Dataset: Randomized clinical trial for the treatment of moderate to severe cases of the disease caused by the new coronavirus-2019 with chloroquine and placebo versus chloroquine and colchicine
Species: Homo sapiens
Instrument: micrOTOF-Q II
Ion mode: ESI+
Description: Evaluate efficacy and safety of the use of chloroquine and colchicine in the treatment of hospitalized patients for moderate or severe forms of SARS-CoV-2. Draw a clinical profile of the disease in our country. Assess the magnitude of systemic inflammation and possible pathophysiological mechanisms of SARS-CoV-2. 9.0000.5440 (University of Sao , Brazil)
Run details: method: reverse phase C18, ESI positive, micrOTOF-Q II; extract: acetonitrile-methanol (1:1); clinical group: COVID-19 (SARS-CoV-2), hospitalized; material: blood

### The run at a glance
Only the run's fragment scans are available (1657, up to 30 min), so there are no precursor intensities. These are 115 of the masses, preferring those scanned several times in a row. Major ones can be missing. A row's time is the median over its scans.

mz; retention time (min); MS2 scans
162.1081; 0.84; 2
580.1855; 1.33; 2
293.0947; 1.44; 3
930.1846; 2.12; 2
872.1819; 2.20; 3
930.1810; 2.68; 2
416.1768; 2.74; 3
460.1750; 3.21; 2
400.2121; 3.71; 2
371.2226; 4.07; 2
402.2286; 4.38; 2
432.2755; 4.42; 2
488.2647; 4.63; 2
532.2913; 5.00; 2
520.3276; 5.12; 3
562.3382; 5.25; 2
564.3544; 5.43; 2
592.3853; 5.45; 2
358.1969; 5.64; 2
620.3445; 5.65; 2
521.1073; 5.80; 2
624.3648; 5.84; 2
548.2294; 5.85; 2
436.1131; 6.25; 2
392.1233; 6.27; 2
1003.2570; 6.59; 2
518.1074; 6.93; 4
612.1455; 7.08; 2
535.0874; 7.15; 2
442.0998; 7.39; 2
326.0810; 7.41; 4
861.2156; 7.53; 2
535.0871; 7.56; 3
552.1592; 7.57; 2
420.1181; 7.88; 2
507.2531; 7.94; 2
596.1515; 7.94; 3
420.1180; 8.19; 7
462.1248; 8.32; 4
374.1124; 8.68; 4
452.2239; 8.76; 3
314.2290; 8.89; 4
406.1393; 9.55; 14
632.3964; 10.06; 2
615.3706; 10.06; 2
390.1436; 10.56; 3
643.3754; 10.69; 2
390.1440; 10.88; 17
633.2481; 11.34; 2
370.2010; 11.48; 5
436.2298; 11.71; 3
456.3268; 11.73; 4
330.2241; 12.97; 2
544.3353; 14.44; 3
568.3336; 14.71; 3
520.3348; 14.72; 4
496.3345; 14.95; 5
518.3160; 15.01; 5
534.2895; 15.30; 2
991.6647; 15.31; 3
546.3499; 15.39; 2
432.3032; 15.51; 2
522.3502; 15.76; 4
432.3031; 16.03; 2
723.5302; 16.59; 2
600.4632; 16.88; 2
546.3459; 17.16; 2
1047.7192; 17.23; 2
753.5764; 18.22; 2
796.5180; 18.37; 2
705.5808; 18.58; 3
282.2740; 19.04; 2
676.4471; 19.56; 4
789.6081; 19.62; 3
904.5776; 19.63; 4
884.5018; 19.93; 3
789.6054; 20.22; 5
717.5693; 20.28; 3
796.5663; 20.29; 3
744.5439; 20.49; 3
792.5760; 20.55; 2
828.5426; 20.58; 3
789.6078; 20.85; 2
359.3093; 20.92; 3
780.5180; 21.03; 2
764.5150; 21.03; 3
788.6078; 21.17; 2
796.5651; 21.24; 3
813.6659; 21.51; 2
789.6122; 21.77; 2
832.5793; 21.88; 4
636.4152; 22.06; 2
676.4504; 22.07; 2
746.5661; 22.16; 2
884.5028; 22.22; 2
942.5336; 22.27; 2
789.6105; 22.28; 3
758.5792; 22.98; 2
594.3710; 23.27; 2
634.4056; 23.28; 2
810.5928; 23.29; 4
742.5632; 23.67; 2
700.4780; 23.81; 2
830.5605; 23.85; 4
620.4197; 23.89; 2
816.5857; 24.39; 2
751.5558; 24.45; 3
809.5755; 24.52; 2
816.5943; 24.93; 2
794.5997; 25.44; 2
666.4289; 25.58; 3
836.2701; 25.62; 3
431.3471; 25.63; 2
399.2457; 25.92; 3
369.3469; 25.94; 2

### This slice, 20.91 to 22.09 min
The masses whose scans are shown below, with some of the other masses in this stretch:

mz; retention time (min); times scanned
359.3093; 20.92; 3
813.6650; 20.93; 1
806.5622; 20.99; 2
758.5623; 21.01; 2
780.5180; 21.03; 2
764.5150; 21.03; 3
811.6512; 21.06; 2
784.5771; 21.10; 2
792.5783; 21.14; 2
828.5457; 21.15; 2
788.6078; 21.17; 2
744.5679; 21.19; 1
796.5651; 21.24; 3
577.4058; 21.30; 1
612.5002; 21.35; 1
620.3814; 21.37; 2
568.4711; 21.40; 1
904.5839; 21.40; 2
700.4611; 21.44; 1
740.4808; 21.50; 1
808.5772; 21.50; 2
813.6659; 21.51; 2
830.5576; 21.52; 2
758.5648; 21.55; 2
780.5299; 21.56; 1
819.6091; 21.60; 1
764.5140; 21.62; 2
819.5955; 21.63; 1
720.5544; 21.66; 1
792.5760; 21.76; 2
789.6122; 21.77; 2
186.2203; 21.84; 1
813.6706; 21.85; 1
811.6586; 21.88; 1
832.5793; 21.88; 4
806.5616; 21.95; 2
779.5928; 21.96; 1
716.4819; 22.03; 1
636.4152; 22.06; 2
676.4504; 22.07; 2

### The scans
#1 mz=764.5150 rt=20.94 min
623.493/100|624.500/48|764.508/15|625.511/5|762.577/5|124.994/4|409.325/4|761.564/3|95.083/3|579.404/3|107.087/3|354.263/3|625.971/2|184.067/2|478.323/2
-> PE 38:6, C43H74NO8P, [M+H]+; phosphatidylethanolamine by its class-specific fragments.

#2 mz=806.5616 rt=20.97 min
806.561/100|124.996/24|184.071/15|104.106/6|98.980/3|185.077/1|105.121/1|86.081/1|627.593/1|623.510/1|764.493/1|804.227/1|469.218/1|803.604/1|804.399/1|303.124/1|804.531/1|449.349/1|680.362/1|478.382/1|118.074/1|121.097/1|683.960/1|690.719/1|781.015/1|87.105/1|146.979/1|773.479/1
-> Ion formula C46H81NO8P+; adduct and structure open.

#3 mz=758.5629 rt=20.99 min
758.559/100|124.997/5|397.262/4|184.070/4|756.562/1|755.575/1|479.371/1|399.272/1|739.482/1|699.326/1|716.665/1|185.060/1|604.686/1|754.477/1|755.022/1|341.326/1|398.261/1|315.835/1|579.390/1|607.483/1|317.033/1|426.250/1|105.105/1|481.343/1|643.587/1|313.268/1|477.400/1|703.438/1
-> Tentative composition C42H81NO8P+.

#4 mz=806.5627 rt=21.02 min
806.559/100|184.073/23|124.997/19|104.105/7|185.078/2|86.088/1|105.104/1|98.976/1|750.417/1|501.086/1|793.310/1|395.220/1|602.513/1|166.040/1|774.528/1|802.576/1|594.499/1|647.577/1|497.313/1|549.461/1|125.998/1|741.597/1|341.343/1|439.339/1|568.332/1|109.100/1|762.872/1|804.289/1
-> PC 38:6, C46H80NO8P, [M+H]+; phosphatidylcholine by its class-specific fragments. Sum composition; the individual chains are not resolved.
Assigned peaks: 104.105 C5H14NO+; 184.073 C5H15NO4P+; 806.559 C46H81NO8P+ precursor

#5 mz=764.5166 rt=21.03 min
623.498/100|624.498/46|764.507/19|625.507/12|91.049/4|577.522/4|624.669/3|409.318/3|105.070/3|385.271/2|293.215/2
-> Lipid: PE 38:6 (C43H74NO8P, [M+H]+).

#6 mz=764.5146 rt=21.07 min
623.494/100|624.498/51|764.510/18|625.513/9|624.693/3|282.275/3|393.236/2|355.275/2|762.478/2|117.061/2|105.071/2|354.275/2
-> Ion C43H75NO8P+, likely [M+H]+ of C43H74NO8P; structure open. (p = 0.96) Class: Glycerophospholipids.

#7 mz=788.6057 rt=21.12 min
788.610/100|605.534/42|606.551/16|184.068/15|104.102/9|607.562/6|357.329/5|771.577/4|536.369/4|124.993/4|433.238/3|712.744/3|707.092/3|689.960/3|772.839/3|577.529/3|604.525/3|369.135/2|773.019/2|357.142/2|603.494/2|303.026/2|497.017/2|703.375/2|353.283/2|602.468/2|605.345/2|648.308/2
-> Tentative composition C44H85NO8P+. What was isolated is the M+2 isotope of that ion.

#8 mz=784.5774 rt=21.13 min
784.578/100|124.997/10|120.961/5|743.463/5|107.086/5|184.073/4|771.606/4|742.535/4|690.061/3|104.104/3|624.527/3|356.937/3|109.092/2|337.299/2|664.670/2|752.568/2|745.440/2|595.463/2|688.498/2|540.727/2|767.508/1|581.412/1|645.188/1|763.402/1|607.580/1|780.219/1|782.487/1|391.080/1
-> Tentative composition C44H83NO8P+.

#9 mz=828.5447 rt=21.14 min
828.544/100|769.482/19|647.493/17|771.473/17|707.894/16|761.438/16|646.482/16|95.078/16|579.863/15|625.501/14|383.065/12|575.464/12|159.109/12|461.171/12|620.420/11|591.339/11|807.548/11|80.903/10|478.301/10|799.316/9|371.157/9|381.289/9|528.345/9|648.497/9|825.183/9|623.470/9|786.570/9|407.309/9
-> A weak lead: PC O-38:7;O, C46H80NO8P, [M+Na]+. Another ion of the same compound would help confirm this. (p = 0.53).
Assigned peaks: 461.171 C22H31NaO7P+; 769.482 C43H71NaO8P+ loss of C3H9N; 828.544 C46H80NNaO8P+ precursor

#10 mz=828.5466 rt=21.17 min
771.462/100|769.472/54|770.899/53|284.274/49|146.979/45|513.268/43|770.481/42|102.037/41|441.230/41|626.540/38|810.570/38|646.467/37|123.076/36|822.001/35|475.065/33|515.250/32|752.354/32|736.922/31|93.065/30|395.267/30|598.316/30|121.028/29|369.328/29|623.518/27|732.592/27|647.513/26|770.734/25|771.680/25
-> Tentative composition C46H80NNaO8P+. Another ion of the same compound would help confirm this.

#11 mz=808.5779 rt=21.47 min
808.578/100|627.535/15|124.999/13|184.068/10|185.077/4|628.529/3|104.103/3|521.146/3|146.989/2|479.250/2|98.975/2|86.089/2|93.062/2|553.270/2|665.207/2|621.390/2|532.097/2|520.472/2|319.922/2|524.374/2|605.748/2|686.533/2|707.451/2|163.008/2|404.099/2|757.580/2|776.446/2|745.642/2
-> Ion C46H83NO8P+, likely [M+H]+ of C46H82NO8P; structure open.

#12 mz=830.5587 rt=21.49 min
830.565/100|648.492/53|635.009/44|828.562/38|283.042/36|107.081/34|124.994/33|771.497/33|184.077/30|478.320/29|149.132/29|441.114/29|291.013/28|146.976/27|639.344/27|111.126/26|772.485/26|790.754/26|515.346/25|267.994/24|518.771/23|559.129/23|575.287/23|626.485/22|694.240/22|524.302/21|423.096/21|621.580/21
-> Elutes with scan 11, and the two masses fit one molecule, C46H82NO8P, as [M+H]+ there and [M+Na]+ here. The ion is then C46H82NNaO8P+.

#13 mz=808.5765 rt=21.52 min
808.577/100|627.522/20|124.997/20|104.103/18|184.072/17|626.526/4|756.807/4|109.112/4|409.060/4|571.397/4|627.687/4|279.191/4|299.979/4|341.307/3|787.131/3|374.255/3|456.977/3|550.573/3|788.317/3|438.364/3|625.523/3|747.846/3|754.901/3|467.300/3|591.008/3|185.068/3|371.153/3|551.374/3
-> Tentative composition C46H83NO8P+. This scan alone may not settle the call.

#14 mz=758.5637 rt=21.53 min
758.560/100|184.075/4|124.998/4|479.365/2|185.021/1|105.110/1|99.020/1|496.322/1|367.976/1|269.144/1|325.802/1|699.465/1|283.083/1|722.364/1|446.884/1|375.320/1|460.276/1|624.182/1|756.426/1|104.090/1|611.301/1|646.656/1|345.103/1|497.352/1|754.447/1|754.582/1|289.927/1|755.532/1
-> Level 3: PC 34:2 | C42H80NO8P | [M+H]+.
Assigned peaks: 99.020 CH8O3P+; 124.998 C2H6O4P+; 460.276 C23H43NO6P+; 479.365 C29H52O3P+; 758.560 C42H81NO8P+ precursor

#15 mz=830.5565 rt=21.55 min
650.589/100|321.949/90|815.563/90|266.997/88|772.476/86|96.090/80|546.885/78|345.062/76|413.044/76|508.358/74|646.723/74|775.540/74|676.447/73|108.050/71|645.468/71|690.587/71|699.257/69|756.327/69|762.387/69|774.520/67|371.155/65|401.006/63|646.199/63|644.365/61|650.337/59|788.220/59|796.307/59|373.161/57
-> Appears at about the same time as scan 11, and the two masses fit one molecule, C46H82NO8P, as [M+H]+ there and [M+Na]+ here. So this ion is probably C46H82NNaO8P+.

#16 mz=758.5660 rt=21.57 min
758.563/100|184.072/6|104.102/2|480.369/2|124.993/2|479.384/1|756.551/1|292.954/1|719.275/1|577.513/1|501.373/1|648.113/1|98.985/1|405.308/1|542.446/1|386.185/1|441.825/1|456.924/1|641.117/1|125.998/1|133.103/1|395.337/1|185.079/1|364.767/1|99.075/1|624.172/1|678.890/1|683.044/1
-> PC 34:2, C42H80NO8P, [M+H]+; phosphatidylcholine by its class-specific fragments.
Assigned peaks: 98.985 H4O4P+; 184.072 C5H15NO4P+; 185.079 C9H13O4+; 479.384 C26H56O5P+; 480.369 C28H50NO5+; 758.563 C42H81NO8P+ precursor

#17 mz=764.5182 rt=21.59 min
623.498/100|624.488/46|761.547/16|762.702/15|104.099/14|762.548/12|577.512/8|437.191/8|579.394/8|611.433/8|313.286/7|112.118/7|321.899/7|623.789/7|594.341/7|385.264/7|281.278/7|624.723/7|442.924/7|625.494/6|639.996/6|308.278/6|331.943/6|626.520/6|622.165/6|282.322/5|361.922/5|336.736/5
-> PE 38:6, C43H74NO8P, [M+H]+; phosphatidylethanolamine by its class-specific fragments.
Assigned peaks: 313.286 C23H37+; 579.394 C30H60O8P+ loss of C13H15N

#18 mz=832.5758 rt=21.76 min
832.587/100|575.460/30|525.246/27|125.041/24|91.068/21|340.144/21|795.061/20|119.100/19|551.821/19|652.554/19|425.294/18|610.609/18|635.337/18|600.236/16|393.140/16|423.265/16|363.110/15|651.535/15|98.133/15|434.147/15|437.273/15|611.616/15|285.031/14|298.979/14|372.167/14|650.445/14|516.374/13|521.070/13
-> A weak lead: PC 38:4, C46H84NO8P, [M+Na]+. Another ion of the same compound would help confirm this. (p = 0.67).
Assigned peaks: 516.374 C26H56NNaO5P+; 611.616 C43H79O+; 650.445 C35H66NNaO6P+ loss of C11H18O2; 832.587 C46H84NNaO8P+ precursor

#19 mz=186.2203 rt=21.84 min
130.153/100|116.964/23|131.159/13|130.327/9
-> Ion formula C12H28N+; adduct and structure open. This scan alone may not settle the call. Some main peaks are unassigned, so the spectrum may be mixed.

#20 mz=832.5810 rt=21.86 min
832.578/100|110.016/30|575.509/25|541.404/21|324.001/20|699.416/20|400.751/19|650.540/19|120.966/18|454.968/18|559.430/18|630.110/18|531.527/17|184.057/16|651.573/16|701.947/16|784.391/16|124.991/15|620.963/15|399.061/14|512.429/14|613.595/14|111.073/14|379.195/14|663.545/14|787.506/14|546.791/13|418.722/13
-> Tentative composition C48H83NO8P+. This scan alone may not settle the call.

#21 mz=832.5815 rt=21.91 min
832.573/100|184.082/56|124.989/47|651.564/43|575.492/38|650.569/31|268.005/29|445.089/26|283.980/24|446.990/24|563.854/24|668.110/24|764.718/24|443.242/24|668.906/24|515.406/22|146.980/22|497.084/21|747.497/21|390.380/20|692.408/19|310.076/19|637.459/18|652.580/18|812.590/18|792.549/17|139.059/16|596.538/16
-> Tentative composition C48H83NO8P+. This scan alone may not settle the call.

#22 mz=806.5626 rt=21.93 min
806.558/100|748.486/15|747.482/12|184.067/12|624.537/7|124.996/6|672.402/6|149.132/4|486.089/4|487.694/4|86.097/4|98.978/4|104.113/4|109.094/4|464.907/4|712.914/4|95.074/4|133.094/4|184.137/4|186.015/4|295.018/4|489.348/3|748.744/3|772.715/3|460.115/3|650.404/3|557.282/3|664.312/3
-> A weak lead: PC 38:6, C46H80NO8P, [M+H]+.

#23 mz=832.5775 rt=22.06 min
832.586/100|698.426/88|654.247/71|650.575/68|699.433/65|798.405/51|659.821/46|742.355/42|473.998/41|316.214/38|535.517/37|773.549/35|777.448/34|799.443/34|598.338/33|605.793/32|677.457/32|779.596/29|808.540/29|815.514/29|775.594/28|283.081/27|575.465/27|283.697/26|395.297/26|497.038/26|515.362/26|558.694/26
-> Tentative composition C48H83NO8P+. This scan alone may not settle the call. Some main peaks are unassigned, so the spectrum may be mixed.

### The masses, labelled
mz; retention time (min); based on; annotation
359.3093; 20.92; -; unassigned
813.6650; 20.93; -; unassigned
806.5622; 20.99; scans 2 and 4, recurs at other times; PC 38:6, C46H80NO8P [M+H]+ (perhaps background, or a peak's tail)
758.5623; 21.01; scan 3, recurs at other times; tentatively C42H81NO8P+ (perhaps background, or a peak's tail)
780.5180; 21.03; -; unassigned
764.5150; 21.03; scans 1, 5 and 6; PE 38:6, C43H74NO8P [M+H]+
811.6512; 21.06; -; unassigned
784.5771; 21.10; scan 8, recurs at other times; tentatively C44H83NO8P+ (perhaps background, or a peak's tail)
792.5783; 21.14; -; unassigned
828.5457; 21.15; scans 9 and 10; tentatively PC O-38:7;O, C46H80NO8P [M+Na]+
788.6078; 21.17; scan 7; perhaps an isotope peak of C44H85NO8P+
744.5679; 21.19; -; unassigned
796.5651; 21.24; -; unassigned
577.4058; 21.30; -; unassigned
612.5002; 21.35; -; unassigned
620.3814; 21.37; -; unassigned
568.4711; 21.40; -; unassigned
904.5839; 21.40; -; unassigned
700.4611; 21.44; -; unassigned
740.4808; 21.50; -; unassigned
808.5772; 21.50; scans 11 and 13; probably C46H82NO8P [M+H]+
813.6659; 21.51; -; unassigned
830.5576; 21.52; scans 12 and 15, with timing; probably [M+Na]+ of the molecule that gives 808.5772 (C46H82NO8P)
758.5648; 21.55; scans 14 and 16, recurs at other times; PC 34:2, C42H80NO8P [M+H]+ (perhaps background, or a peak's tail)
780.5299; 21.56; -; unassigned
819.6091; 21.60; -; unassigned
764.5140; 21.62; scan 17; PE 38:6, C43H74NO8P [M+H]+
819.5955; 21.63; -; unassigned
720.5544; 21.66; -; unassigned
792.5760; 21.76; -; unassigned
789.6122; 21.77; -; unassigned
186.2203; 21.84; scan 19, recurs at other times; probably C12H28N+ (the spectrum may be mixed) (perhaps background, or a peak's tail)
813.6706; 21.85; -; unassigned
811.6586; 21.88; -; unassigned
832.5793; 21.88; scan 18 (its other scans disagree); tentatively PC 38:4, C46H84NO8P [M+Na]+
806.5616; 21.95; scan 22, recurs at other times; tentatively PC 38:6, C46H80NO8P [M+H]+ (perhaps background, or a peak's tail)
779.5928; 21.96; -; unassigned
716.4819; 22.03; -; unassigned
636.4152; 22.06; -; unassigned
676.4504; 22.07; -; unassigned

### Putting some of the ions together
- At 21.50 min, 2 masses probably come from one molecule, C46H82NO8P: 808.5772 [M+H]+ and 830.5576 [M+Na]+.